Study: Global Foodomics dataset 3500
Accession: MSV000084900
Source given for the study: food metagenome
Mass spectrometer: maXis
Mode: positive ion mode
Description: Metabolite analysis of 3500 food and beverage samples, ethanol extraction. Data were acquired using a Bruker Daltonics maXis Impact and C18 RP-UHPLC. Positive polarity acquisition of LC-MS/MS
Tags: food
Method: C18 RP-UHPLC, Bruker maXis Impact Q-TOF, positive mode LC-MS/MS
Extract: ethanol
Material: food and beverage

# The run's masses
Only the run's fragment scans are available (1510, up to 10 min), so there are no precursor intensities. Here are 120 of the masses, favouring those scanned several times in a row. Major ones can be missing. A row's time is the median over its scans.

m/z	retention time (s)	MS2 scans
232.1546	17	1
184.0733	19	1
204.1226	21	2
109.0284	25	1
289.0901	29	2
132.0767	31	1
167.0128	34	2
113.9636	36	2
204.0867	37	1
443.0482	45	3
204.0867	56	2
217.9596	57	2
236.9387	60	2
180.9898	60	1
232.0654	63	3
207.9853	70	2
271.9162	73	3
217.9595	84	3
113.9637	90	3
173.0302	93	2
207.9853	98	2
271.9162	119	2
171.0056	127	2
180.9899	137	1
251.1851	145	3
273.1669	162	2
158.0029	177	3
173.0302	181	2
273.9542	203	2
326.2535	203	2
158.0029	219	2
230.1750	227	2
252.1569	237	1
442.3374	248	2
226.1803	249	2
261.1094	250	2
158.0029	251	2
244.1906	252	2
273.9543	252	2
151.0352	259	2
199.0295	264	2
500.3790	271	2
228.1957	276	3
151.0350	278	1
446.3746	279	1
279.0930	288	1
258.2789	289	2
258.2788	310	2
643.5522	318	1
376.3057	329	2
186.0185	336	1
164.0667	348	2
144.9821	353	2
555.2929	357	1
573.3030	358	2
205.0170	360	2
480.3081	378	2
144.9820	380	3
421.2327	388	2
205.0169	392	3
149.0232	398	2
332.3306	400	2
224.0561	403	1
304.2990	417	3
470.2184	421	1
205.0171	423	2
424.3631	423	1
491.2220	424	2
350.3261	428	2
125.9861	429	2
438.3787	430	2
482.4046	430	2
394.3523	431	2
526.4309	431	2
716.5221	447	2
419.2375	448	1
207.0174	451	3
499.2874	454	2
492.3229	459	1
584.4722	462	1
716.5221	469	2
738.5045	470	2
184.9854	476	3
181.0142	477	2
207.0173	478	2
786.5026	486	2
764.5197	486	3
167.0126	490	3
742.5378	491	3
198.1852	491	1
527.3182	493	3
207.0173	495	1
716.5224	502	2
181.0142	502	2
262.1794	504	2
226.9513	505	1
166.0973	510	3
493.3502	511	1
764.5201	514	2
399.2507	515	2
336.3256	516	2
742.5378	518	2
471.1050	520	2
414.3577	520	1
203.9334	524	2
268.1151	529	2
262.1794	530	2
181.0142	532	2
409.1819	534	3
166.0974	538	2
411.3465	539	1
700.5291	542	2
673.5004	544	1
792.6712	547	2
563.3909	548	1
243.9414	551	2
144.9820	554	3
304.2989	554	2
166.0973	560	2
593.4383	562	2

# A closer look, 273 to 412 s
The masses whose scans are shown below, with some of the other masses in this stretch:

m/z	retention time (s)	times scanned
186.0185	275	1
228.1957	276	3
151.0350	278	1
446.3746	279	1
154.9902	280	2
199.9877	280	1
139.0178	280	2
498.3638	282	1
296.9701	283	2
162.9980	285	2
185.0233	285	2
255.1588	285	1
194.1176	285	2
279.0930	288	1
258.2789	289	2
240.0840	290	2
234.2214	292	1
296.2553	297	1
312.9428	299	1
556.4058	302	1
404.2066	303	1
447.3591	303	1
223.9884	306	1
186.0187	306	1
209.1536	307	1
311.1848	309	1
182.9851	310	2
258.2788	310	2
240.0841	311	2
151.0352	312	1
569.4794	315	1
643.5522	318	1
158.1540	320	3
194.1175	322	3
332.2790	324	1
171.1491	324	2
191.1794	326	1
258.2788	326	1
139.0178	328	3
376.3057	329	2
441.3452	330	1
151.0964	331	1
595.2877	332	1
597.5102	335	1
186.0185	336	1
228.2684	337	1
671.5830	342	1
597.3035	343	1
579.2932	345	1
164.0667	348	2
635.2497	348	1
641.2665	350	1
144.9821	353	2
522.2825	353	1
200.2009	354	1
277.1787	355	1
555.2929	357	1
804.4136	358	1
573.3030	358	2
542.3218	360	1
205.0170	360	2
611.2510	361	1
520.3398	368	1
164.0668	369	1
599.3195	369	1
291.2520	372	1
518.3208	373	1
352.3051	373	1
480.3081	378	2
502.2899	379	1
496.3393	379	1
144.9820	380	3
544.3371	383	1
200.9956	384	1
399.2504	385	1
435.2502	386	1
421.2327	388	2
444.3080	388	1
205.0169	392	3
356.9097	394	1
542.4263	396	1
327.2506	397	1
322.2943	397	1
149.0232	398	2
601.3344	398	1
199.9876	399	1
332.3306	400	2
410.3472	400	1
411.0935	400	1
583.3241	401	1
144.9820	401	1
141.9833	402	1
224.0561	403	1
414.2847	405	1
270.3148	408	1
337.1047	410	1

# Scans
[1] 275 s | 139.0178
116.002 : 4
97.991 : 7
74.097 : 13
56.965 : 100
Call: Likely inorganic or metal-containing ion. Estimated probability 0.80.

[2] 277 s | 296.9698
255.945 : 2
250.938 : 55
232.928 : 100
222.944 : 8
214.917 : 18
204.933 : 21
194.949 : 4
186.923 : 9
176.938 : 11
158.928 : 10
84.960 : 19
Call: Likely inorganic or metal-containing ion. Estimated probability 0.80.

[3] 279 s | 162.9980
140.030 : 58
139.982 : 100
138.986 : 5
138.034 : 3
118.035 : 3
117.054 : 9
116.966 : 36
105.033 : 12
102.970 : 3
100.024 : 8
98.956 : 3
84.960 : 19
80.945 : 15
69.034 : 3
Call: Likely inorganic or metal-containing ion. Estimated probability 0.80.

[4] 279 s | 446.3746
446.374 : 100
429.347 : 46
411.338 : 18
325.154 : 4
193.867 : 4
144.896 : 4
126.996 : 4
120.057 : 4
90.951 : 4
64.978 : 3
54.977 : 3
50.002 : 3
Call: Composition C27H48N3O2+; not identified further. This scan alone may not settle the call. Estimated probability 0.94.
Fragment ions:
  m/z 446.374 C27H48N3O2+ (precursor)
  m/z 429.347 C27H45N2O2+ loss of NH3
  m/z 411.338 C27H43N2O+ loss of H2O + NH3
  m/z 50.002 C3N+

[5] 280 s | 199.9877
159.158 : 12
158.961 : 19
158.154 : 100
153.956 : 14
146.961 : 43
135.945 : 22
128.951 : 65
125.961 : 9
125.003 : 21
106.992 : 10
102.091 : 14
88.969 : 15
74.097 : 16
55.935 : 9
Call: Likely iron adduct ion: FeC5H8N2O3+. Estimated probability 0.93.

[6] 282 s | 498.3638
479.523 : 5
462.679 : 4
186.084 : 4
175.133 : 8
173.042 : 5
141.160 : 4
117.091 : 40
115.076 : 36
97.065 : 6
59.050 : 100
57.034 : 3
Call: Ion C24H52NO9+, likely [M+NH4]+ of C24H48O9; structure open. Estimated probability 0.88. Class: Organooxygen compounds.
Fragment ions:
  m/z 175.133 C9H19O3+
  m/z 117.091 C6H13O2+
  m/z 115.076 C6H11O2+
  m/z 97.065 C6H9O+
  m/z 59.050 C3H7O+

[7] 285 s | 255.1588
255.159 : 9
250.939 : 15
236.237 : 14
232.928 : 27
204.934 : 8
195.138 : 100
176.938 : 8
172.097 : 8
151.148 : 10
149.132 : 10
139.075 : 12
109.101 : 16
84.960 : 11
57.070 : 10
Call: Ion C14H23O4+, likely [M+H]+ of C14H22O4; structure open. Estimated probability 0.88.
Fragment ions:
  m/z 255.159 C14H23O4+ (precursor)
  m/z 195.138 C12H19O2+ loss of C2H4O2
  m/z 151.148 C11H19+
  m/z 149.132 C11H17+
  m/z 139.075 C8H11O2+
  m/z 109.101 C8H13+
  m/z 57.070 C4H9+

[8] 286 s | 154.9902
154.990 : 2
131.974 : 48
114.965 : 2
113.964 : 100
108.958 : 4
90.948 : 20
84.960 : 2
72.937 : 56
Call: Likely inorganic or metal-containing ion. Estimated probability 0.80.

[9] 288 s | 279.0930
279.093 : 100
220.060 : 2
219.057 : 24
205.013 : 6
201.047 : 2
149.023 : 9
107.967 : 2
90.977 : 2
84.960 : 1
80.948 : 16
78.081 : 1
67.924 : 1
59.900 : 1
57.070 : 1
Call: Composition C18H16OP+; not identified further.

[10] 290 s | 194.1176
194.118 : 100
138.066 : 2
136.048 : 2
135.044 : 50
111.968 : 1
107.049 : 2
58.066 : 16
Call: [M]+ of C11H16NO2; best candidate, uncertain: (4-carboxyphenyl)methyl-trimethylazanium, C[N+](C)(C)Cc1ccc(C(=O)O)cc1. Estimated probability 0.58.
Fragment ions:
  m/z 194.118 C11H16NO2+ (precursor)
  m/z 135.044 C8H7O2+ loss of C3H9N
  m/z 107.049 C7H7O+ loss of C4H9NO
  m/z 58.066 C3H8N+
Structure candidates for C11H16NO2 [M]+, most likely first:
  (4-carboxyphenyl)methyl-trimethylazanium, C[N+](C)(C)Cc1ccc(C(=O)O)cc1 (0.58)
  (3-carboxyphenyl)methyl-trimethylazanium, C[N+](C)(C)Cc1cccc(C(=O)O)c1 (0.06)
  none of these (0.36)

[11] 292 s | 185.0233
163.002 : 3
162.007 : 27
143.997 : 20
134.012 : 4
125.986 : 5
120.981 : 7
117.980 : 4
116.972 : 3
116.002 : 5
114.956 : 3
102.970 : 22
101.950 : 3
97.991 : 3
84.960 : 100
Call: Likely calcium adduct ion: CaC5H9N2O3+. Estimated probability 0.93.

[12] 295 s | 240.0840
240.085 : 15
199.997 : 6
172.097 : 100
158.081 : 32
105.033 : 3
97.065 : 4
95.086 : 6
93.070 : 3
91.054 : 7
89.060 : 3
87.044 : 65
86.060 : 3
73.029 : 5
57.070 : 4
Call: Ranked ion formulas (unconfirmed): C9H15NNaO5+ 0.21. Low-mass fragments fit 172.097 C8H14NO3+, 158.081 C7H12NO3+, 87.044 C4H7O2+, 73.029 C3H5O2+.

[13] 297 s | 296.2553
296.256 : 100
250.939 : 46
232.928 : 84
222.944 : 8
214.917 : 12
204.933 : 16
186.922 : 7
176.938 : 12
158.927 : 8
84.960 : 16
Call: Likely inorganic or metal-containing ion. Estimated probability 0.80.

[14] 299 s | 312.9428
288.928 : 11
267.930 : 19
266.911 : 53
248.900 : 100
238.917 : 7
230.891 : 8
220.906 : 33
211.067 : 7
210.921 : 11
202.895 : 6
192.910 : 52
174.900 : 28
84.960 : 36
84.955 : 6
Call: Likely inorganic or metal-containing ion. Estimated probability 0.80.

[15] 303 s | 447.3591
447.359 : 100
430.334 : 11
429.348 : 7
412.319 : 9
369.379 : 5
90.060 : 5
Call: Best ion formula, uncertain: C27H47N2O3+. This scan alone may not settle the call.

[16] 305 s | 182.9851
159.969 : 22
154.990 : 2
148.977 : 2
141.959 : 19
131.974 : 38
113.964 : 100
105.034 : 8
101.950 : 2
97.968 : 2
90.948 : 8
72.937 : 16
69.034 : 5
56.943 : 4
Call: Likely inorganic or metal-containing ion. Estimated probability 0.80.

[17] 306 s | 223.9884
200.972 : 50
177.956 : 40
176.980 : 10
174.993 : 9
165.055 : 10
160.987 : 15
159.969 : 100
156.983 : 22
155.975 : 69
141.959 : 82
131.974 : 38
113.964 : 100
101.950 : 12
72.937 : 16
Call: Likely inorganic or metal-containing ion. Estimated probability 0.80.

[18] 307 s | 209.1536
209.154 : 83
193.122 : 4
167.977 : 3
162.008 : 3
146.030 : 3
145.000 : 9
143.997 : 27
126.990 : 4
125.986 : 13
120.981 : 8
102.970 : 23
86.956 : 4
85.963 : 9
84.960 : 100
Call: Best ion formula, uncertain: C13H21O2+. The call may need more than this one scan. Some main peaks are unassigned, so the spectrum may be mixed.

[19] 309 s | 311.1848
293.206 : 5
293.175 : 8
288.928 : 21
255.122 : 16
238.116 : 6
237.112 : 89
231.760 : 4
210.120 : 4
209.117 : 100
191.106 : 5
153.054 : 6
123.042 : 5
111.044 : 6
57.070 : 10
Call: Ion C17H27O5+, likely [M+H]+ of C17H26O5; structure open. Estimated probability 0.81.
Fragment ions:
  m/z 293.175 C17H25O4+ loss of H2O
  m/z 255.122 C13H19O5+ loss of C4H8
  m/z 237.112 C13H17O4+ loss of C4H10O
  m/z 209.117 C12H17O3+
  m/z 191.106 C12H15O2+
  m/z 153.054 C8H9O3+
  m/z 111.044 C6H7O2+
  m/z 57.070 C4H9+

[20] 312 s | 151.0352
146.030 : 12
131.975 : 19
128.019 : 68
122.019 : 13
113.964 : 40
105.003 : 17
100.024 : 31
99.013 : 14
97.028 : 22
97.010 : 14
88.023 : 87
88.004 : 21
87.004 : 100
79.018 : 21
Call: Likely magnesium adduct ion: MgC5H7N2O2+. Estimated probability 0.64.

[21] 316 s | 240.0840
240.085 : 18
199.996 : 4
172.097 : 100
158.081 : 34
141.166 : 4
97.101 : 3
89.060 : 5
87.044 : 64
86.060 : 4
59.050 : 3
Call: Ranked ion formulas (unconfirmed): C9H15NNaO5+ 0.21. Low-mass fragments fit 172.097 C8H14NO3+, 89.060 C4H9O2+, 87.044 C4H7O2+.

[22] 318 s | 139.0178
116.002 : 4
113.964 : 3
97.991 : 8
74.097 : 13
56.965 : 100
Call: Likely inorganic or metal-containing ion. Estimated probability 0.80.

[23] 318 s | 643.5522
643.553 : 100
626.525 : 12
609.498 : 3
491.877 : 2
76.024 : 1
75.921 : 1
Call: Likely inorganic or metal-containing ion. This scan alone may not settle the call. Estimated probability 0.78.

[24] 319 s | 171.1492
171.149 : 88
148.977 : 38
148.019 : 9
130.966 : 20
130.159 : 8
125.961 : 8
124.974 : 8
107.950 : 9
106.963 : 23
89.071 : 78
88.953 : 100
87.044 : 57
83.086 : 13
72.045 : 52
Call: Ion C9H19N2O+, likely [M+H]+ of C9H18N2O; structure open. Some main peaks are unassigned, so the spectrum may be mixed.

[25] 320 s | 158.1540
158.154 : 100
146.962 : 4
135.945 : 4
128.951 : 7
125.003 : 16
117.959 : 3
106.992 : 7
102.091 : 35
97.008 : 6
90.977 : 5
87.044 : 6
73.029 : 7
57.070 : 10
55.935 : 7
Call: Ion C9H20NO+, likely [M+H]+ of C9H19NO; structure open.

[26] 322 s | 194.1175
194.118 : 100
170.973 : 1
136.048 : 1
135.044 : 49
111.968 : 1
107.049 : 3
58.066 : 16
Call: [M]+ of C11H16NO2; best candidate, uncertain: (4-carboxyphenyl)methyl-trimethylazanium, C[N+](C)(C)Cc1ccc(C(=O)O)cc1. Estimated probability 0.58.
Fragment ions:
  m/z 194.118 C11H16NO2+ (precursor)
  m/z 135.044 C8H7O2+ loss of C3H9N
  m/z 107.049 C7H7O+ loss of C4H9NO
  m/z 58.066 C3H8N+
Structure candidates for C11H16NO2 [M]+, most likely first:
  (4-carboxyphenyl)methyl-trimethylazanium, C[N+](C)(C)Cc1ccc(C(=O)O)cc1 (0.58)
  (3-carboxyphenyl)methyl-trimethylazanium, C[N+](C)(C)Cc1cccc(C(=O)O)c1 (0.06)
  none of these (0.36)

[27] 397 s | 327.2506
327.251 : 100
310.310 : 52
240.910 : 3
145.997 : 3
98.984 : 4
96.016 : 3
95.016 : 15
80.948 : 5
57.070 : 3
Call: Composition C17H36NaO4+; not identified further. This ion alone may not settle the call.

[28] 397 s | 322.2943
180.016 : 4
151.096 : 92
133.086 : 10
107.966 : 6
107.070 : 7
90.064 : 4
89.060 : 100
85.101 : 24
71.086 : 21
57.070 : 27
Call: Likely 2-[2-(2-undecoxyethoxy)ethoxy]ethanol, CCCCCCCCCCCOCCOCCOCCO or a close isomer (C17H36O4, [M+NH4]+). Estimated probability 0.72. Class: Organooxygen compounds.
Fragment ions:
  m/z 151.096 C6H15O4+
  m/z 107.070 C4H11O3+
  m/z 85.101 C6H13+
  m/z 71.086 C5H11+
  m/z 57.070 C4H9+

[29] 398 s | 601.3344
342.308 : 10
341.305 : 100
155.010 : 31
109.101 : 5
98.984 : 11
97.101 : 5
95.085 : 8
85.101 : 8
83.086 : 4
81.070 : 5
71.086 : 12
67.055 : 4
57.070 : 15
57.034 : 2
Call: Likely the lipid LPI 18:0 (C27H53O12P, [M+H]+). Estimated probability 0.73.
Fragment ions:
  m/z 341.305 C21H41O3+
  m/z 155.010 C3H8O5P+
  m/z 109.101 C8H13+
  m/z 98.984 H4O4P+
  m/z 97.101 C7H13+
  m/z 95.085 C7H11+
  m/z 85.101 C6H13+
  m/z 83.086 C6H11+
  m/z 81.070 C6H9+
  m/z 71.086 C5H11+
  m/z 67.055 C5H7+
  m/z 57.070 C4H9+

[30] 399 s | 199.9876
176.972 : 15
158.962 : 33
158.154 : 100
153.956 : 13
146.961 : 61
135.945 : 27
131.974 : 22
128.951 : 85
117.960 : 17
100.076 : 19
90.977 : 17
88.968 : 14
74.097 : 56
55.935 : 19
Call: Likely inorganic or metal-containing ion. Estimated probability 0.80.

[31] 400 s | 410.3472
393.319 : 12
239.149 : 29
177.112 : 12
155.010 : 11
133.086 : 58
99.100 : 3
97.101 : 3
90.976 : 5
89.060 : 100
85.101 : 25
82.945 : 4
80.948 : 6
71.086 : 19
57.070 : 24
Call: Tentatively 2-[2-[2-[2-(2-undecoxyethoxy)ethoxy]ethoxy]ethoxy]ethanol, CCCCCCCCCCCOCCOCCOCCOCCOCCO or a related isomer (C21H44O6, [M+NH4]+). Estimated probability 0.57. Class: Organooxygen compounds.
Fragment ions:
  m/z 393.319 C21H45O6+ loss of NH3
  m/z 239.149 C10H23O6+
  m/z 85.101 C6H13+
  m/z 71.086 C5H11+
  m/z 57.070 C4H9+

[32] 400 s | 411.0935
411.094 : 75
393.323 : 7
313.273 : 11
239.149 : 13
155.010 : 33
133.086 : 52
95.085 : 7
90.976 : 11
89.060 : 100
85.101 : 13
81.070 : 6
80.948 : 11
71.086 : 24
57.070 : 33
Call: Low-mass fragments fit 133.086 C6H13O3+, 95.085 C7H11+, 89.060 C4H9O2+, 85.101 C6H13+, 81.070 C6H9+, 71.086 C5H11+, 57.070 C4H9+. Commonly read as 133.086 (polyethylene glycol unit), 89.060 (polyethylene glycol unit), though other structures fit.

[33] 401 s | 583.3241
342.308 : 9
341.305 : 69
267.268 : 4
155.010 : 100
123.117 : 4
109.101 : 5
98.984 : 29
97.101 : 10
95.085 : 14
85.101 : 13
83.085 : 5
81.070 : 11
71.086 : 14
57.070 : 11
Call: Elutes with scan 29, and together they fit one molecule, C27H53O12P, as [M+H]+ there and [M+H-H2O]+ here. Likely the lipid LPI 18:0 (C27H53O12P, [M+H-H2O]+). Estimated probability 0.81.
Fragment ions:
  m/z 341.305 C21H41O3+
  m/z 155.010 C3H8O5P+
  m/z 109.101 C8H13+
  m/z 98.984 H4O4P+
  m/z 97.101 C7H13+
  m/z 95.085 C7H11+
  m/z 85.101 C6H13+
  m/z 83.085 C6H11+
  m/z 81.070 C6H9+
  m/z 71.086 C5H11+
  m/z 57.070 C4H9+

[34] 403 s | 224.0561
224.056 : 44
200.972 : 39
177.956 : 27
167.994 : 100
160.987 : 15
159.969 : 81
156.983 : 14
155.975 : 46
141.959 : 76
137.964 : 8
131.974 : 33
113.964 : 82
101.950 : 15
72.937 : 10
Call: Likely iron adduct ion: FeC4H16N4O3+. Estimated probability 0.90.

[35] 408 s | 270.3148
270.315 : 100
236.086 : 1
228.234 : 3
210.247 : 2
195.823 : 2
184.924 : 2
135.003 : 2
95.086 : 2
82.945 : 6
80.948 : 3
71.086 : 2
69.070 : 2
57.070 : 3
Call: Low-mass fragments fit 71.086 C5H11+, 69.070 C5H9+, 57.070 C4H9+.

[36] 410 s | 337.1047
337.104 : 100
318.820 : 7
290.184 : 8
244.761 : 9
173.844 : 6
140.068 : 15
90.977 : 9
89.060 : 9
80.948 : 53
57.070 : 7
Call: Low-mass fragments fit 89.060 C4H9O2+, 57.070 C4H9+. Commonly read as 89.060 (polyethylene glycol unit), though other structures fit.

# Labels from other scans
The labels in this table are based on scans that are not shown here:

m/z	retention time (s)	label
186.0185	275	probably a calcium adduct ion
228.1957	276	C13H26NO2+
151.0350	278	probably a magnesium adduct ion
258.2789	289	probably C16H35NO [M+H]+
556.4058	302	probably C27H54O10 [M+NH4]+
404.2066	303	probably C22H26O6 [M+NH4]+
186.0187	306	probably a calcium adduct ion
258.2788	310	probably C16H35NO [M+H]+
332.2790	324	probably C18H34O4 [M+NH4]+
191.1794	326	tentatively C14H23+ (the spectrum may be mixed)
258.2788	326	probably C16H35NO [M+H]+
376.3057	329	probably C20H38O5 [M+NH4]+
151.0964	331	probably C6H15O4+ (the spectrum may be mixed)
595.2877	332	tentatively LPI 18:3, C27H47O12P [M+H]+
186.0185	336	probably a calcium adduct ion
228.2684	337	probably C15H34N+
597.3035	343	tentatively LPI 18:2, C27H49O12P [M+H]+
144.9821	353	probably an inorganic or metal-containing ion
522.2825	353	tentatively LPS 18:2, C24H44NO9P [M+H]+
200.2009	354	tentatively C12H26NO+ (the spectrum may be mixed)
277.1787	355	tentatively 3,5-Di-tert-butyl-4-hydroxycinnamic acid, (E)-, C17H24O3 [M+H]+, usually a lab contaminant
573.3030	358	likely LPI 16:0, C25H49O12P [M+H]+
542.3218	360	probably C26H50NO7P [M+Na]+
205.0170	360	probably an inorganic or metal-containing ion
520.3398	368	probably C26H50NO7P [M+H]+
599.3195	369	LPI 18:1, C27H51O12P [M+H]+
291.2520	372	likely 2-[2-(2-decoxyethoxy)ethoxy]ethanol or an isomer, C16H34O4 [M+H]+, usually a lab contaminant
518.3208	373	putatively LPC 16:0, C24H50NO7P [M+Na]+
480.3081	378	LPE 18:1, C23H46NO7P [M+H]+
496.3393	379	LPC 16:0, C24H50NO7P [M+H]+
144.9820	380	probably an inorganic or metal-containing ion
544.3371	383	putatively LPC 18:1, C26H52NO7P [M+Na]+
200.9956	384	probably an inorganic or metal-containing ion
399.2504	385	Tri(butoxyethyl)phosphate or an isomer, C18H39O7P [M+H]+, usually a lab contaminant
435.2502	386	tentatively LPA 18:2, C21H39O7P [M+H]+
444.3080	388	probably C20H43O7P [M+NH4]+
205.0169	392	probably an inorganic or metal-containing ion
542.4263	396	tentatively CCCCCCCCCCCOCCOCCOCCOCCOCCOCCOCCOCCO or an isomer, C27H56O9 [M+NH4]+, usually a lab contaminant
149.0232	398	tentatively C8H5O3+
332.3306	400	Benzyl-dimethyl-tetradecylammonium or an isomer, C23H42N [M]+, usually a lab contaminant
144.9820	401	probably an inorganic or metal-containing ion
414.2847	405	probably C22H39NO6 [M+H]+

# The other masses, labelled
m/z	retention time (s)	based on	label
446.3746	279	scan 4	probably C27H48N3O2+
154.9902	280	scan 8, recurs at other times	probably an inorganic or metal-containing ion (perhaps background, or a peak's tail)
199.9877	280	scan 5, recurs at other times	probably an iron adduct ion (perhaps background, or a peak's tail)
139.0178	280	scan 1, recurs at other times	probably an inorganic or metal-containing ion (perhaps background, or a peak's tail)
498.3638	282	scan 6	probably C24H48O9 [M+NH4]+
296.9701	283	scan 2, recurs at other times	probably an inorganic or metal-containing ion (perhaps background, or a peak's tail)
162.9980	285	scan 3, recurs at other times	probably an inorganic or metal-containing ion (perhaps background, or a peak's tail)
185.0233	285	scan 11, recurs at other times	probably a calcium adduct ion (perhaps background, or a peak's tail)
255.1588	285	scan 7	probably C14H22O4 [M+H]+
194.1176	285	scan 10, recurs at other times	tentatively (4-carboxyphenyl)methyl-trimethylazanium, C11H16NO2 [M]+, usually a lab contaminant (perhaps background, or a peak's tail)
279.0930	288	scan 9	probably C18H16OP+
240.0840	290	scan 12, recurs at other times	no label (perhaps background, or a peak's tail)
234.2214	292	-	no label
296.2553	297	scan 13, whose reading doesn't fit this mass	no label
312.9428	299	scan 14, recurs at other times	probably an inorganic or metal-containing ion (perhaps background, or a peak's tail)
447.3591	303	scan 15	tentatively C27H47N2O3+
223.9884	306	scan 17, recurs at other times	probably an inorganic or metal-containing ion (perhaps background, or a peak's tail)
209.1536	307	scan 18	tentatively C13H21O2+ (the spectrum may be mixed)
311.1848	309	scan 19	probably C17H26O5 [M+H]+
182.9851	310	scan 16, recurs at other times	probably an inorganic or metal-containing ion (perhaps background, or a peak's tail)
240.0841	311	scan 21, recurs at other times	no label (perhaps background, or a peak's tail)
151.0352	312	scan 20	probably a magnesium adduct ion
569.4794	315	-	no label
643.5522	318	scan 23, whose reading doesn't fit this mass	no label
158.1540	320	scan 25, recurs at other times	probably C9H19NO [M+H]+ (perhaps background, or a peak's tail)
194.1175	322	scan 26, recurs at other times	tentatively (4-carboxyphenyl)methyl-trimethylazanium, C11H16NO2 [M]+, usually a lab contaminant (perhaps background, or a peak's tail)
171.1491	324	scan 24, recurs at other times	probably C9H18N2O [M+H]+ (the spectrum may be mixed) (perhaps background, or a peak's tail)
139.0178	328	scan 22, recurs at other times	probably an inorganic or metal-containing ion (perhaps background, or a peak's tail)
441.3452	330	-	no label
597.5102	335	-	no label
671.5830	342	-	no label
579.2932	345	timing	probably [M+H-H2O]+ of the molecule that gives 597.3035 (tentatively LPI 18:2)
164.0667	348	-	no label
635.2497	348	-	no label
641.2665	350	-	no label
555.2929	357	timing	probably [M+H-H2O]+ of the molecule that gives 573.3030 (likely LPI 16:0)
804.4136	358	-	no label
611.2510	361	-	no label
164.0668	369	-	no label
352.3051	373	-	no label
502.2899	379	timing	probably [M+Na]+ of the molecule that gives 480.3081 (LPE 18:1)
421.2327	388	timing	probably [M+Na]+ of the molecule that gives 399.2504 (Tri(butoxyethyl)phosphate or an isomer), usually a lab contaminant
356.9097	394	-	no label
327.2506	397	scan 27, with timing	probably [M+Na]+ of the molecule that gives 322.2943 (likely 2-[2-(2-undecoxyethoxy)ethoxy]ethanol or an isomer), usually a lab contaminant
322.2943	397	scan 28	likely 2-[2-(2-undecoxyethoxy)ethoxy]ethanol or an isomer, C17H36O4 [M+NH4]+, usually a lab contaminant
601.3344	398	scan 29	likely LPI 18:0, C27H53O12P [M+H]+
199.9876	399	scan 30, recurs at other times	probably an inorganic or metal-containing ion (perhaps background, or a peak's tail)
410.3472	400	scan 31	tentatively 2-[2-[2-[2-(2-undecoxyethoxy)ethoxy]ethoxy]ethoxy]ethanol or an isomer, C21H44O6 [M+NH4]+, usually a lab contaminant
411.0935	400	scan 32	no label
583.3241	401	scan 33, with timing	probably [M+H-H2O]+ of the molecule that gives 601.3344 (likely LPI 18:0)
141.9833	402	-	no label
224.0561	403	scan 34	probably an iron adduct ion
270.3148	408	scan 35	no label
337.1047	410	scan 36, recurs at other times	no label (perhaps background, or a peak's tail)

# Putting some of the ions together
- At 343 s, 2 masses probably come from one molecule, tentatively LPI 18:2 (C27H49O12P): 597.3035 [M+H]+ and 579.2932 [M+H-H2O]+.
- At 358 s, 2 masses probably come from one molecule, likely LPI 16:0 (C25H49O12P): 573.3030 [M+H]+ and 555.2929 [M+H-H2O]+.
- At 378 s, 2 masses probably come from one molecule, LPE 18:1 (C23H46NO7P): 480.3081 [M+H]+ and 502.2899 [M+Na]+.
- At 385 s, 2 masses probably come from one molecule, Tri(butoxyethyl)phosphate or an isomer (C18H39O7P), usually a lab contaminant: 399.2504 [M+H]+ and 421.2327 [M+Na]+.
- At 397 s, 2 masses probably come from one molecule, likely 2-[2-(2-undecoxyethoxy)ethoxy]ethanol or an isomer (C17H36O4), usually a lab contaminant: 322.2943 [M+NH4]+ and 327.2506 [M+Na]+.
- At 398 s, 2 masses probably come from one molecule, likely LPI 18:0 (C27H53O12P): 601.3344 [M+H]+ and 583.3241 [M+H-H2O]+.